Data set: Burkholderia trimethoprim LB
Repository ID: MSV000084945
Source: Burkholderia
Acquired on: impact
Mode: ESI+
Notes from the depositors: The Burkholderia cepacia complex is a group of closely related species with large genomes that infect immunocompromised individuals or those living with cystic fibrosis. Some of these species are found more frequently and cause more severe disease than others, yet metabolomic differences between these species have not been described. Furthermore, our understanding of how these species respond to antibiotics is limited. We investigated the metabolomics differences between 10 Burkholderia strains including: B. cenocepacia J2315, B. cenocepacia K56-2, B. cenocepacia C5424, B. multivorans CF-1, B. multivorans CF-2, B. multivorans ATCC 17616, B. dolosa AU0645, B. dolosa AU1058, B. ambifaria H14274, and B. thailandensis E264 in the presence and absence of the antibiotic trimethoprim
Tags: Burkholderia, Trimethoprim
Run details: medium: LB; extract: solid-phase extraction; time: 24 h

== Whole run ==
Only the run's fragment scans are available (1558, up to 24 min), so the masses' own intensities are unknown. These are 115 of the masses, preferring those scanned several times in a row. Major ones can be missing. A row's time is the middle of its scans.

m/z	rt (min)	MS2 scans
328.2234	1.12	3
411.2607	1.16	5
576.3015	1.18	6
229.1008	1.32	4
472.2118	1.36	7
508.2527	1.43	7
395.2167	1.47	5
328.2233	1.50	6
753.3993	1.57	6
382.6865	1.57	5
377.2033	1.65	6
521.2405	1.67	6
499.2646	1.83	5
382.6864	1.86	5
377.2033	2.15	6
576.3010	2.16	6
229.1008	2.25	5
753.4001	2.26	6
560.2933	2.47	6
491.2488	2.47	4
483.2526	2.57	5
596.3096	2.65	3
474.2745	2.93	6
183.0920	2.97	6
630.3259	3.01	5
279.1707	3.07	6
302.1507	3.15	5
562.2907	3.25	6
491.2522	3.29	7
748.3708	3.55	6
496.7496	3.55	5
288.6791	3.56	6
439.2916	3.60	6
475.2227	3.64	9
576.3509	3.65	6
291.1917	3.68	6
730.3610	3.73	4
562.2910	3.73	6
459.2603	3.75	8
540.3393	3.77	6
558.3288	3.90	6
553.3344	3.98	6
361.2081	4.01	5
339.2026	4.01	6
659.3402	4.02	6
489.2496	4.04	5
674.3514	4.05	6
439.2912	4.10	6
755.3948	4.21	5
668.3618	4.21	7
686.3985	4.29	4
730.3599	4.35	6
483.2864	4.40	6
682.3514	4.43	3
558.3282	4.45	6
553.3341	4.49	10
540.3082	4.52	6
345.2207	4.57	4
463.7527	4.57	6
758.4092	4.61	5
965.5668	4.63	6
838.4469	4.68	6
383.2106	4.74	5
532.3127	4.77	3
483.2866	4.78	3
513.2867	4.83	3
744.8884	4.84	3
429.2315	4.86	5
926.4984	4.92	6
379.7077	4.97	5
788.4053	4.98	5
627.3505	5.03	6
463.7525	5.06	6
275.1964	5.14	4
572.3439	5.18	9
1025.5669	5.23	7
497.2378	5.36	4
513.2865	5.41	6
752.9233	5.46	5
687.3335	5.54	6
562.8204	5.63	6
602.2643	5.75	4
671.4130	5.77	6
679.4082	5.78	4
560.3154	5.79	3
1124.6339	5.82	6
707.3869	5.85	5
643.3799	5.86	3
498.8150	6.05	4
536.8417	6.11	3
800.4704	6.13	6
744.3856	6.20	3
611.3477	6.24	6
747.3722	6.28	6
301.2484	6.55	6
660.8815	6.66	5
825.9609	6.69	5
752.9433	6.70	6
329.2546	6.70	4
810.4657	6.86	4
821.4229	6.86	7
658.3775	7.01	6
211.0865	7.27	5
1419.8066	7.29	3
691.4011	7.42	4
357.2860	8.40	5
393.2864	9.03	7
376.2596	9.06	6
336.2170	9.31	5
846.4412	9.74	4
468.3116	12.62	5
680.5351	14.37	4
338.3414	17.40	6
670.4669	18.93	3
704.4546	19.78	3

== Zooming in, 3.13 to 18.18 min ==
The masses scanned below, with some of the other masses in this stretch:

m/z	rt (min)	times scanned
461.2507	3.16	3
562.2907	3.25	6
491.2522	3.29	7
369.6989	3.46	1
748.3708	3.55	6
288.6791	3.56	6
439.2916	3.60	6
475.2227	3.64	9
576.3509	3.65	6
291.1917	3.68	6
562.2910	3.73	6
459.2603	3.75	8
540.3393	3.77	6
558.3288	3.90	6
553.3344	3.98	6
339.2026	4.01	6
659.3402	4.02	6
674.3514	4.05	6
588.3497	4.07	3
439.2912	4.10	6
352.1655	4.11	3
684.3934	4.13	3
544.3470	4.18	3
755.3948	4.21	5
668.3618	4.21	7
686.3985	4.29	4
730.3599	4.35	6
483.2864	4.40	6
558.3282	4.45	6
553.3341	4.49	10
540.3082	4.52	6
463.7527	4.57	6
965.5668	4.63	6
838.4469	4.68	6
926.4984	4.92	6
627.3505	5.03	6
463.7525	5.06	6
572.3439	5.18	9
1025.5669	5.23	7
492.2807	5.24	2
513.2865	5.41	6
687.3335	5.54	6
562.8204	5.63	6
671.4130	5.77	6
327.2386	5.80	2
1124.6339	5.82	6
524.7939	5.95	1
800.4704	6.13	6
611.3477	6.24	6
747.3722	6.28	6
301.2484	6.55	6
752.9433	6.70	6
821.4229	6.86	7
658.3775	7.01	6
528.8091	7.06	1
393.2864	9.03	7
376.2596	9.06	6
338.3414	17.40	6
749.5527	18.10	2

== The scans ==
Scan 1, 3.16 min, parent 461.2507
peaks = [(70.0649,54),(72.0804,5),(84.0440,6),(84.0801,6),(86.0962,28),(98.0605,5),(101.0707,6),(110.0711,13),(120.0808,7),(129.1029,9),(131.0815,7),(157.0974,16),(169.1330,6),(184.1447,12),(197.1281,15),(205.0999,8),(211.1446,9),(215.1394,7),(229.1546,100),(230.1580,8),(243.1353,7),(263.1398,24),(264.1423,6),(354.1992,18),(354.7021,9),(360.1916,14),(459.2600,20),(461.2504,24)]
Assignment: By mass alone: 131.0815 C5H11N2O2+, 129.1029 C6H13N2O+, 110.0711 C5H8N3+, 101.0707 C4H9N2O+, 98.0605 C5H8NO+, 86.0962 C5H12N+, 84.0801 C5H10N+, 84.0440 C4H6NO+, 70.0649 C4H8N+. Often a marker: 86.0962 (leucine or isoleucine immonium), 70.0649 (proline immonium); isomers are possible.

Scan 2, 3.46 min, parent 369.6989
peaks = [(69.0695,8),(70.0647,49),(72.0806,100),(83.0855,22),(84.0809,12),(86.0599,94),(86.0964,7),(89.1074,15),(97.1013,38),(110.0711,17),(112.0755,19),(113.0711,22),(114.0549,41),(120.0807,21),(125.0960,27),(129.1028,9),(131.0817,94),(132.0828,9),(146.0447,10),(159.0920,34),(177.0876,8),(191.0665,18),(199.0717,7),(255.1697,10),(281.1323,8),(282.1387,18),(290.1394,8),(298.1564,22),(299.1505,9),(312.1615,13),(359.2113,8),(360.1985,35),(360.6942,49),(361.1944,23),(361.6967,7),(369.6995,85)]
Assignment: By mass alone: 129.1028 C6H13N2O+, 125.0960 C8H13O+, 114.0549 C5H8NO2+, 113.0711 C5H9N2O+, 110.0711 C5H8N3+, 97.1013 C7H13+, 89.1074 C4H13N2+, 86.0964 C5H12N+, 86.0599 C4H8NO+, 84.0809 C5H10N+, 83.0855 C6H11+, 72.0806 C4H10N+, 70.0647 C4H8N+, 69.0695 C5H9+. Often a marker: 110.0711 (histidine immonium), 70.0647 (proline immonium); isomers are possible.

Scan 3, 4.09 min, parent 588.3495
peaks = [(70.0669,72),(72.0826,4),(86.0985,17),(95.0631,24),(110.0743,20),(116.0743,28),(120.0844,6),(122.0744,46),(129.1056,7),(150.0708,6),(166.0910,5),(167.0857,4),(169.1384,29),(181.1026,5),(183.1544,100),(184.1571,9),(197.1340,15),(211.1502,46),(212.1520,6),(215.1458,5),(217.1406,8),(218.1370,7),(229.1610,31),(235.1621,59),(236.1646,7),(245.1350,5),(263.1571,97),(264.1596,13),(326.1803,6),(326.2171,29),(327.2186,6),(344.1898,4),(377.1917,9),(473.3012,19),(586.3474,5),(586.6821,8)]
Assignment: Ion formula probably C29H46N7O6+. This scan alone may not settle the call.

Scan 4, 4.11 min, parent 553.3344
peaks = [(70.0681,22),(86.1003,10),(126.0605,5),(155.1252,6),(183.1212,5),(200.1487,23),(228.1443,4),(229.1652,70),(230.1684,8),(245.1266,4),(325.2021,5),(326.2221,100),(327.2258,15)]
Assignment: Tentatively CCC(C)C(NC(=O)C(N)CC(N)=O)C(=O)N1CCCC1C(=O)N1CCCC1C(=O)NC(CC(C)C)C(=O)O or a related isomer (C26H44N6O7, [M+H]+). Likely class: Polypeptides. This scan alone may not settle the call.
Peak assignments: 228.1443 C9H18N5O2+; 229.1652 C10H21N4O2+; 325.2021 C18H29O5+; 326.2221 C20H28N3O+

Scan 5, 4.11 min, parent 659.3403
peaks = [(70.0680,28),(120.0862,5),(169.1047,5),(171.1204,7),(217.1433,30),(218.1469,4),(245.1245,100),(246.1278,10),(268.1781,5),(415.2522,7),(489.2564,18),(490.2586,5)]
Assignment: Tentatively CC(NC(=O)C(N)C(C)C)C(=O)N1CCCC1C(=O)NC(Cc1ccccc1)C(=O)N1CCCC1C(=O)NC(CCC(=O)O)C(=O)O or a related isomer (C32H46N6O9, [M+H]+). Likely class: Carboxylic acids and derivatives. This scan alone may not settle the call.
Peak assignments: 245.1245 C9H17N4O4+

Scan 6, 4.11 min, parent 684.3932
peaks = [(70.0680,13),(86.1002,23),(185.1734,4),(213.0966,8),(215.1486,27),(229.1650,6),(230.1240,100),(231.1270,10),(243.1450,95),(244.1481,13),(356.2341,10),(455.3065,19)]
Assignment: C31H54N7O10+; most likely C31H53N7O10 as [M+H]+. No structure assigned. This scan alone may not settle the call.
Peak assignments: 213.0966 C7H17O7+; 229.1650 C10H21N4O2+; 230.1240 C8H16N5O3+; 243.1450 C10H19N4O3+; 455.3065 C19H43N4O8+

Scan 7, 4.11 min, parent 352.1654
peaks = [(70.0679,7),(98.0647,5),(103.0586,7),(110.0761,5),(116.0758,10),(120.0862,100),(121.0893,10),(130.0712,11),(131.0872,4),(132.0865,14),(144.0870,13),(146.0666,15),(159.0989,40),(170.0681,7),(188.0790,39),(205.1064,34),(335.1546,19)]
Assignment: The ion is C20H22N3O3+. This scan alone may not settle the call. Some main peaks are unassigned, so the spectrum may be mixed.

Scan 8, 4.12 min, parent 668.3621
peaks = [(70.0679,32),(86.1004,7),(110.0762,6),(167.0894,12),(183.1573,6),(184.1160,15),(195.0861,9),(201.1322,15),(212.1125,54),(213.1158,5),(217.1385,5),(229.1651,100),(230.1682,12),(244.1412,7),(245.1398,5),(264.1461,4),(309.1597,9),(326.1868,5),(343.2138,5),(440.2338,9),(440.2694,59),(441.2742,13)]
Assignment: C30H50N7O10+; most likely C30H49N7O10 as [M+H]+. No structure assigned. This scan alone may not settle the call.
Peak assignments: 195.0861 C7H15O6+; 212.1125 C7H18NO6+; 229.1651 C10H21N4O2+; 244.1412 C9H18N5O3+; 245.1398 C13H17N4O+; 264.1461 C12H18N5O2+; 309.1597 C19H21N2O2+; 326.1868 C19H24N3O2+; 440.2338 C16H34N5O9+

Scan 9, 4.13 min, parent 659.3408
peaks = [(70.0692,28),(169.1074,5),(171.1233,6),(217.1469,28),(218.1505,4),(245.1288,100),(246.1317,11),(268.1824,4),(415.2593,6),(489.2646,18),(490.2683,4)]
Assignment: Tentatively CC(NC(=O)C(N)C(C)C)C(=O)N1CCCC1C(=O)NC(Cc1ccccc1)C(=O)N1CCCC1C(=O)NC(CCC(=O)O)C(=O)O or a related isomer (C32H46N6O9, [M+H]+). This scan alone may not settle the call.
Peak assignments: 169.1074 C7H13N4O+; 171.1233 C7H15N4O+; 217.1469 C14H19NO+•; 245.1288 C14H17N2O2+

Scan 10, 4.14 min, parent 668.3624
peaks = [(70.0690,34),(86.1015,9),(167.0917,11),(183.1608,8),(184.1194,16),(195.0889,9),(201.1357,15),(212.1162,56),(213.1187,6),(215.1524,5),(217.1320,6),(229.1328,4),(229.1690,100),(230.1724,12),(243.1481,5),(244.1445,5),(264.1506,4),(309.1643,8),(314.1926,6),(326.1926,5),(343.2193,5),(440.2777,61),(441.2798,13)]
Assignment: C30H50N7O10+; most likely C30H49N7O10 as [M+H]+. No structure assigned. This scan alone may not settle the call.
Peak assignments: 183.1608 C9H19N4+; 184.1194 C7H14N5O+; 212.1162 C10H16N2O3+•; 229.1328 C14H17N2O+; 229.1690 C15H21N2+; 243.1481 C15H19N2O+; 244.1445 C14H18N3O+; 343.2193 C12H31N4O7+

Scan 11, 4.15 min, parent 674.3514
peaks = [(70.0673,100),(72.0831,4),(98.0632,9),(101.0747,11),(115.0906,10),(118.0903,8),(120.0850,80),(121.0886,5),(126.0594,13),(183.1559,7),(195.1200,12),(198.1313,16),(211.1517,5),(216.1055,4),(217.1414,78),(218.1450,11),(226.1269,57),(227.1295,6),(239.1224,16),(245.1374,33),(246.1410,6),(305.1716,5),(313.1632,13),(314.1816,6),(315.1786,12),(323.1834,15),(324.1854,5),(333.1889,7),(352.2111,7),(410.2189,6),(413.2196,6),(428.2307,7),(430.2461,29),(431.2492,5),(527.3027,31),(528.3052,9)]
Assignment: The ion is C32H48N7O9+. Likely class: Polypeptides. This scan alone may not settle the call.
Peak assignments: 217.1414 C7H17N6O2+; 245.1374 C12H21O5+

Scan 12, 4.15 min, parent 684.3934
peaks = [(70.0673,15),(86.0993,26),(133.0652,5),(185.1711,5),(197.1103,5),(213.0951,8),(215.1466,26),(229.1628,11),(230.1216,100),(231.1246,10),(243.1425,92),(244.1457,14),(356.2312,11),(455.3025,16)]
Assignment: C31H54N7O10+; most likely C31H53N7O10 as [M+H]+. No structure assigned. This scan alone may not settle the call.
Peak assignments: 133.0652 C9H9O+; 243.1425 C8H17N7O2+•

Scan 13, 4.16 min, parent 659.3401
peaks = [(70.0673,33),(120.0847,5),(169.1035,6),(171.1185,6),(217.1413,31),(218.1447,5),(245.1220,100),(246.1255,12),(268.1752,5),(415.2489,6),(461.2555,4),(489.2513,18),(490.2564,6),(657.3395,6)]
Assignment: The ion is C32H47N6O9+. This scan alone may not settle the call.

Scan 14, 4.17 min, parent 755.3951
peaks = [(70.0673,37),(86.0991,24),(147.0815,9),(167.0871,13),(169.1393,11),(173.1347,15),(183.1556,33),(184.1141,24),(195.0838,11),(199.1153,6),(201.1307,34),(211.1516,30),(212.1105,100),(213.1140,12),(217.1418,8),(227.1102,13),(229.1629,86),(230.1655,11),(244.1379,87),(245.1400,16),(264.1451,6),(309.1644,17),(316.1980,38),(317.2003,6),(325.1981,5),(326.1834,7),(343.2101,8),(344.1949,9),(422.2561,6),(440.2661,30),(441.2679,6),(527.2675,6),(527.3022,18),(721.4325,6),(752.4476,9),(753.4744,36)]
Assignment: C33H55N8O12+; most likely C33H54N8O12 as [M+H]+. No structure assigned. This scan alone may not settle the call.
Peak assignments: 316.1980 C13H26N5O4+; 527.2675 C19H39N6O11+

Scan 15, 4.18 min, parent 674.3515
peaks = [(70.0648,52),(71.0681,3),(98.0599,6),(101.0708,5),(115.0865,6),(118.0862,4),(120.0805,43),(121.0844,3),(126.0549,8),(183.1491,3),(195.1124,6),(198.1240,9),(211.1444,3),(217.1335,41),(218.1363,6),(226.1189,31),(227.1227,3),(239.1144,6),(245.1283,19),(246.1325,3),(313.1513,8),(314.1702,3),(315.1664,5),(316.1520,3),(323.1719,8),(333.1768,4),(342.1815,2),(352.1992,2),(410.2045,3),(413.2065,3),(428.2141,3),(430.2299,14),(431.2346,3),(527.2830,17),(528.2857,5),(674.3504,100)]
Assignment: [M+H]+ of C32H47N7O9; probably CC(C)C(NC(=O)C(CO)NC(=O)C(CCC(N)=O)NC(=O)C1CCCN1C(=O)C1CCCN1C(=O)C(N)Cc1ccccc1)C(=O)O or a near isomer. Likely class: Polypeptides.
Peak assignments: 70.0648 C4H8N+; 98.0599 C5H8NO+; 101.0708 C4H9N2O+; 115.0865 C5H11N2O+; 118.0862 C5H12NO2+; 126.0549 C6H8NO2+; 183.1491 C10H19N2O+; 195.1124 C10H15N2O2+; 198.1240 C9H16N3O2+; 211.1444 C11H19N2O2+; 217.1335 C13H17N2O+; 226.1189 C10H16N3O3+; 239.1144 C10H15N4O3+; 245.1283 C14H17N2O2+; 313.1513 C13H21N4O5+; 314.1702 C14H24N3O5+; 316.1520 C14H18N7O2+; 323.1719 C15H23N4O4+; 333.1768 C13H25N4O6+; 342.1815 C19H24N3O3+; 413.2065 C23H29N2O5+; 428.2141 C18H30N5O7+; 430.2299 C18H32N5O7+; 674.3504 precursor

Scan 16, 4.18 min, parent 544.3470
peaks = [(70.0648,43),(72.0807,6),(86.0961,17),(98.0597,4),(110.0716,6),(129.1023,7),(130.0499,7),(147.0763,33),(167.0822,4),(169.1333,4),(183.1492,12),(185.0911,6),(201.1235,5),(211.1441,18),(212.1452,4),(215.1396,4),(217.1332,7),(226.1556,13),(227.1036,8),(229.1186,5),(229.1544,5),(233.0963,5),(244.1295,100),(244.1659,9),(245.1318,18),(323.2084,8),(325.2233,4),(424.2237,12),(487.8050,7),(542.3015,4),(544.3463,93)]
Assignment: By mass alone: 147.0763 C5H11N2O3+, 130.0499 C5H8NO3+, 129.1023 C6H13N2O+, 86.0961 C5H12N+, 72.0807 C4H10N+, 70.0648 C4H8N+. Often a marker: 86.0961 (leucine or isoleucine immonium), 70.0648 (proline immonium); isomers are possible.

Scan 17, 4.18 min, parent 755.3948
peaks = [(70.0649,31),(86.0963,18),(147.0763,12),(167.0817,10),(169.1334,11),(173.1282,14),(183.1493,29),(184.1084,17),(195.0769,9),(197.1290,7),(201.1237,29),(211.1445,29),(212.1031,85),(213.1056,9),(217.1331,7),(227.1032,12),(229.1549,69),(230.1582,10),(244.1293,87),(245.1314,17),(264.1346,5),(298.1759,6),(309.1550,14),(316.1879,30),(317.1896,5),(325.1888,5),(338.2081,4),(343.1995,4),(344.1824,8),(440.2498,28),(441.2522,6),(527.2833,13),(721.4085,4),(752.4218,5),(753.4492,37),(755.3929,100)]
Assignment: C33H55N8O12+; most likely C33H54N8O12 as [M+H]+. No structure assigned. This scan alone may not settle the call.
Peak assignments: 70.0649 C4H8N+; 86.0963 C5H12N+; 147.0763 C5H11N2O3+; 167.0817 C8H11N2O2+; 169.1334 C9H17N2O+; 173.1282 C8H17N2O2+; 183.1493 C10H19N2O+; 184.1084 C8H14N3O2+; 195.0769 C9H11N2O3+; 197.1290 C10H17N2O2+; 201.1237 C9H17N2O3+; 211.1445 C11H19N2O2+; 212.1031 C9H14N3O3+; 217.1331 C13H17N2O+; 229.1549 C11H21N2O3+; 264.1346 C13H18N3O3+; 755.3929 precursor

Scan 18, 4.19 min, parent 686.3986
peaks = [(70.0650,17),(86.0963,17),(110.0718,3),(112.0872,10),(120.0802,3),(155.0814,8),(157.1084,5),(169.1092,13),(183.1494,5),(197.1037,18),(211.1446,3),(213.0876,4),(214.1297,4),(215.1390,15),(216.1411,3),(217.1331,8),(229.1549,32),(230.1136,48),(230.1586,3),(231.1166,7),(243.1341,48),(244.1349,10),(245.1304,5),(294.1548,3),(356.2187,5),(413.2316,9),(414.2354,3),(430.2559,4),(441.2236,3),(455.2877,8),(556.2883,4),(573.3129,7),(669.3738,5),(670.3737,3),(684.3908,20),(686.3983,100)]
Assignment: C33H52N9O7+; most likely C33H51N9O7 as [M+H]+. No structure assigned.
Peak assignments: 70.0650 C4H8N+; 86.0963 C5H12N+; 110.0718 C5H8N3+; 112.0872 C5H10N3+; 155.0814 C7H11N2O2+; 157.1084 C6H13N4O+; 183.1494 C10H19N2O+; 197.1037 C8H13N4O2+; 211.1446 C11H19N2O2+; 214.1297 C8H16N5O2+; 215.1390 C10H19N2O3+; 217.1331 C13H17N2O+; 229.1549 C11H21N2O3+; 413.2316 C25H33O5+; 441.2236 C22H29N6O4+; 573.3129 C27H41N8O6+ loss of C6H11NO; 669.3738 C33H49N8O7+ loss of NH3
Candidates for C33H51N9O7 [M+H]+, with the chance of each: CCC(C)C(NC(=O)C1CCCN1C(=O)C(Cc1ccccc1)NC(=O)C1CCCN1C(=O)CNC(=O)C(N)CCCNC(=N)N)C(=O)O: 0.47; other: 0.53

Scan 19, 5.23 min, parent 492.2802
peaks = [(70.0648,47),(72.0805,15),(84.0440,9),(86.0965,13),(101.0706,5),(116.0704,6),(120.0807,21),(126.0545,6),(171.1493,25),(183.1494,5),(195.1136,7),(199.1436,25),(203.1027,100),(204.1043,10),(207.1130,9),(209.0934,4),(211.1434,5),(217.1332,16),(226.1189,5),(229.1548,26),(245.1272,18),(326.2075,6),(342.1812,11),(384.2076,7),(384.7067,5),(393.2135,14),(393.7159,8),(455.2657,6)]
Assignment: Ion formula probably C22H39N5NaO6+. This spectrum alone may not be enough to confirm it.
Peak assignments: 70.0648 C4H8N+; 72.0805 C4H10N+; 84.0440 C4H6NO+; 86.0965 C5H12N+; 101.0706 C4H9N2O+; 116.0704 C5H10NO2+; 126.0545 C6H8NO2+; 171.1493 C9H19N2O+; 183.1494 C10H19N2O+; 199.1436 C10H19N2O2+; 203.1027 C8H15N2O4+; 207.1130 C11H15N2O2+; 209.0934 C13H14NaO+; 211.1434 C11H19N2O2+; 217.1332 C13H17N2O+; 342.1812 C19H24N3O3+; 393.2135 C19H29N4O5+

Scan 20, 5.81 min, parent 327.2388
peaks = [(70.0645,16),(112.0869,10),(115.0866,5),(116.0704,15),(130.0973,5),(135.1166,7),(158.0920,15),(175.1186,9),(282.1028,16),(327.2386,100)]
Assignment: C16H31N4O3+; most likely C16H30N4O3 as [M+H]+. No structure assigned. Likely class: Carboxylic acids and derivatives.
Peak assignments: 70.0645 C4H8N+; 112.0869 C5H10N3+; 115.0866 C5H11N2O+; 116.0704 C5H10NO2+; 130.0973 C5H12N3O+ loss of C11H19NO2; 135.1166 C10H15+ loss of C6H16N4O3; 158.0920 C6H12N3O2+ loss of C10H19NO; 175.1186 C6H15N4O2+ loss of C10H16O; 327.2386 precursor

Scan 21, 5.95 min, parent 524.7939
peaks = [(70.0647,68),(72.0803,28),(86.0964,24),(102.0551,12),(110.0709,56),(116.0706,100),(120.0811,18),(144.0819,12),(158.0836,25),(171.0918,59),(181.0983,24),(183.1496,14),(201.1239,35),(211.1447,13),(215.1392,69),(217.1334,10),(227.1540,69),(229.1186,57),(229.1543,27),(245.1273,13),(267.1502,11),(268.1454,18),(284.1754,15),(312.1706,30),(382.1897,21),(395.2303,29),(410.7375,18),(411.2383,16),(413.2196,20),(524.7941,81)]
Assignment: By mass alone: 171.0918 C11H11N2+, 116.0706 C5H10NO2+, 110.0709 C5H8N3+, 102.0551 C4H8NO2+, 86.0964 C5H12N+, 72.0803 C4H10N+, 70.0647 C4H8N+. Often a marker: 110.0709 (histidine immonium), 86.0964 (leucine or isoleucine immonium), 70.0647 (proline immonium); isomers are possible.

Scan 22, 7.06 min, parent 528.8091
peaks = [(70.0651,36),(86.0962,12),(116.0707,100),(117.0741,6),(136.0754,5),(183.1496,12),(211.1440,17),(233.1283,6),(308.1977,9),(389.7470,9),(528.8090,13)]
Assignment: By mass alone: 116.0707 C5H10NO2+, 86.0962 C5H12N+, 70.0651 C4H8N+. Often a marker: 70.0651 (proline immonium); isomers are possible.

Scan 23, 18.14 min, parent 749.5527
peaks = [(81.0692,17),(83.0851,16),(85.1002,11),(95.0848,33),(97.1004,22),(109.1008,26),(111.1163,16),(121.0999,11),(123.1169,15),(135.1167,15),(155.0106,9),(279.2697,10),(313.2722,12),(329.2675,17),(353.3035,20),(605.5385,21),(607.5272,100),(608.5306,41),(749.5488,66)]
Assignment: Ion formula probably C40H79NO9P+. What was isolated is the M+1 isotope of that ion.

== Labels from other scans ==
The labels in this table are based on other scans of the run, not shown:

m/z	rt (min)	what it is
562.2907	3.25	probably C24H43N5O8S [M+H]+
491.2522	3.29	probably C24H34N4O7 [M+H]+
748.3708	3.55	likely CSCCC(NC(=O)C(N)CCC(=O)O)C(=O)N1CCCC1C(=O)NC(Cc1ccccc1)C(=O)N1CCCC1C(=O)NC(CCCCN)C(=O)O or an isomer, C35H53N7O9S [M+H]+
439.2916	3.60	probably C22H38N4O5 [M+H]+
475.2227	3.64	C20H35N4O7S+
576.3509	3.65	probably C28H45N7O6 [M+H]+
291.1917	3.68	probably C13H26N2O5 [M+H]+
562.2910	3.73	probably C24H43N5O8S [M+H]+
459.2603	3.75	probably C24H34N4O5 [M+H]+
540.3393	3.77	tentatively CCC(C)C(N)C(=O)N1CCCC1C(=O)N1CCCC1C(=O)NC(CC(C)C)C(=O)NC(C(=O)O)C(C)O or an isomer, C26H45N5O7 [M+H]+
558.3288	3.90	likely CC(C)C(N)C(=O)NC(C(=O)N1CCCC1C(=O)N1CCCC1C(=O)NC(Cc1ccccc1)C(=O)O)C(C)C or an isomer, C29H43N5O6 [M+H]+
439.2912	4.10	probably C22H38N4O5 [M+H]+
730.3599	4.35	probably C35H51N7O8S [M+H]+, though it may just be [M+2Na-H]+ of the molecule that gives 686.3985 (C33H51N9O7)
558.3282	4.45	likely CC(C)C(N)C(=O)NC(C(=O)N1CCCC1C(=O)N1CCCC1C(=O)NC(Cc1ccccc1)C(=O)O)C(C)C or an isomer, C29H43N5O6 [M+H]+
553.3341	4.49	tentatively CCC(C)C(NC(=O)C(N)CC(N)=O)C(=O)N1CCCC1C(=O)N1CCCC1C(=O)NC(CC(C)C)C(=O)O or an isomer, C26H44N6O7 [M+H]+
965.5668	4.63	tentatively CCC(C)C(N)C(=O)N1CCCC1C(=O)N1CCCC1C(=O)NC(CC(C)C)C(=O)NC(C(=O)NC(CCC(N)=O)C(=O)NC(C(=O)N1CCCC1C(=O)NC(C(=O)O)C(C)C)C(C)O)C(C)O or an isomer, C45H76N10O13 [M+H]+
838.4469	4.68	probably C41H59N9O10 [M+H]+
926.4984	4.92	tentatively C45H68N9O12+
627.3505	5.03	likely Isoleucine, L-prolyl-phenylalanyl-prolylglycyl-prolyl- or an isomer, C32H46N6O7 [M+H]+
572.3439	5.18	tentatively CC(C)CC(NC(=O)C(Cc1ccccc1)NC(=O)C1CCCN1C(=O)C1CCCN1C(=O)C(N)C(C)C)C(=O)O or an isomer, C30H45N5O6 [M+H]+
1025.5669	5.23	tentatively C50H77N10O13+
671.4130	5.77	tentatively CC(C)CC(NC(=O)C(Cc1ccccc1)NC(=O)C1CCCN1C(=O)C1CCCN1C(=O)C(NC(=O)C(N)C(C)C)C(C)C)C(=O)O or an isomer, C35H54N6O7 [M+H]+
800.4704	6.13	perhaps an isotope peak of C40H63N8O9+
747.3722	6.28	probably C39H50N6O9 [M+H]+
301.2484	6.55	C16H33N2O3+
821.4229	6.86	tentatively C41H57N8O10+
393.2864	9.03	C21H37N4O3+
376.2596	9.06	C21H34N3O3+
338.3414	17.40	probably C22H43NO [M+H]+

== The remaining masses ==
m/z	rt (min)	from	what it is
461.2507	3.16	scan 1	unknown
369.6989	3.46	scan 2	unknown
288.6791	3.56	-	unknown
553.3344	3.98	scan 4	tentatively CCC(C)C(NC(=O)C(N)CC(N)=O)C(=O)N1CCCC1C(=O)N1CCCC1C(=O)NC(CC(C)C)C(=O)O or an isomer, C26H44N6O7 [M+H]+
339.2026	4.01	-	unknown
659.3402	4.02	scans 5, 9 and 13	tentatively CC(NC(=O)C(N)C(C)C)C(=O)N1CCCC1C(=O)NC(Cc1ccccc1)C(=O)N1CCCC1C(=O)NC(CCC(=O)O)C(=O)O or an isomer, C32H46N6O9 [M+H]+
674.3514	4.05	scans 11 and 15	likely CC(C)C(NC(=O)C(CO)NC(=O)C(CCC(N)=O)NC(=O)C1CCCN1C(=O)C1CCCN1C(=O)C(N)Cc1ccccc1)C(=O)O or an isomer, C32H47N7O9 [M+H]+
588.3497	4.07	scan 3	tentatively C29H46N7O6+
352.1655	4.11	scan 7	probably C20H22N3O3+ (the spectrum may be mixed)
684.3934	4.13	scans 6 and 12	probably C31H53N7O10 [M+H]+
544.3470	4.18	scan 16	unknown
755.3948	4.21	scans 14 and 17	probably C33H54N8O12 [M+H]+
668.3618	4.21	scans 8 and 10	probably C30H49N7O10 [M+H]+
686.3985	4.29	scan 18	probably C33H51N9O7 [M+H]+
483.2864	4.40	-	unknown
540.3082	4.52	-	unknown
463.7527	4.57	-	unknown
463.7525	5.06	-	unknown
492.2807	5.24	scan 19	tentatively C22H39N5NaO6+
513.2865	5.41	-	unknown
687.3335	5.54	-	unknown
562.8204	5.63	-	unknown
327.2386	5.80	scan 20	probably C16H30N4O3 [M+H]+
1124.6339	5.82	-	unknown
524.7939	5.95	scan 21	unknown
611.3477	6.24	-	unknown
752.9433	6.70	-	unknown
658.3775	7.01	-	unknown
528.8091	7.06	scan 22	unknown
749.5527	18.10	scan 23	perhaps an isotope peak of C40H79NO9P+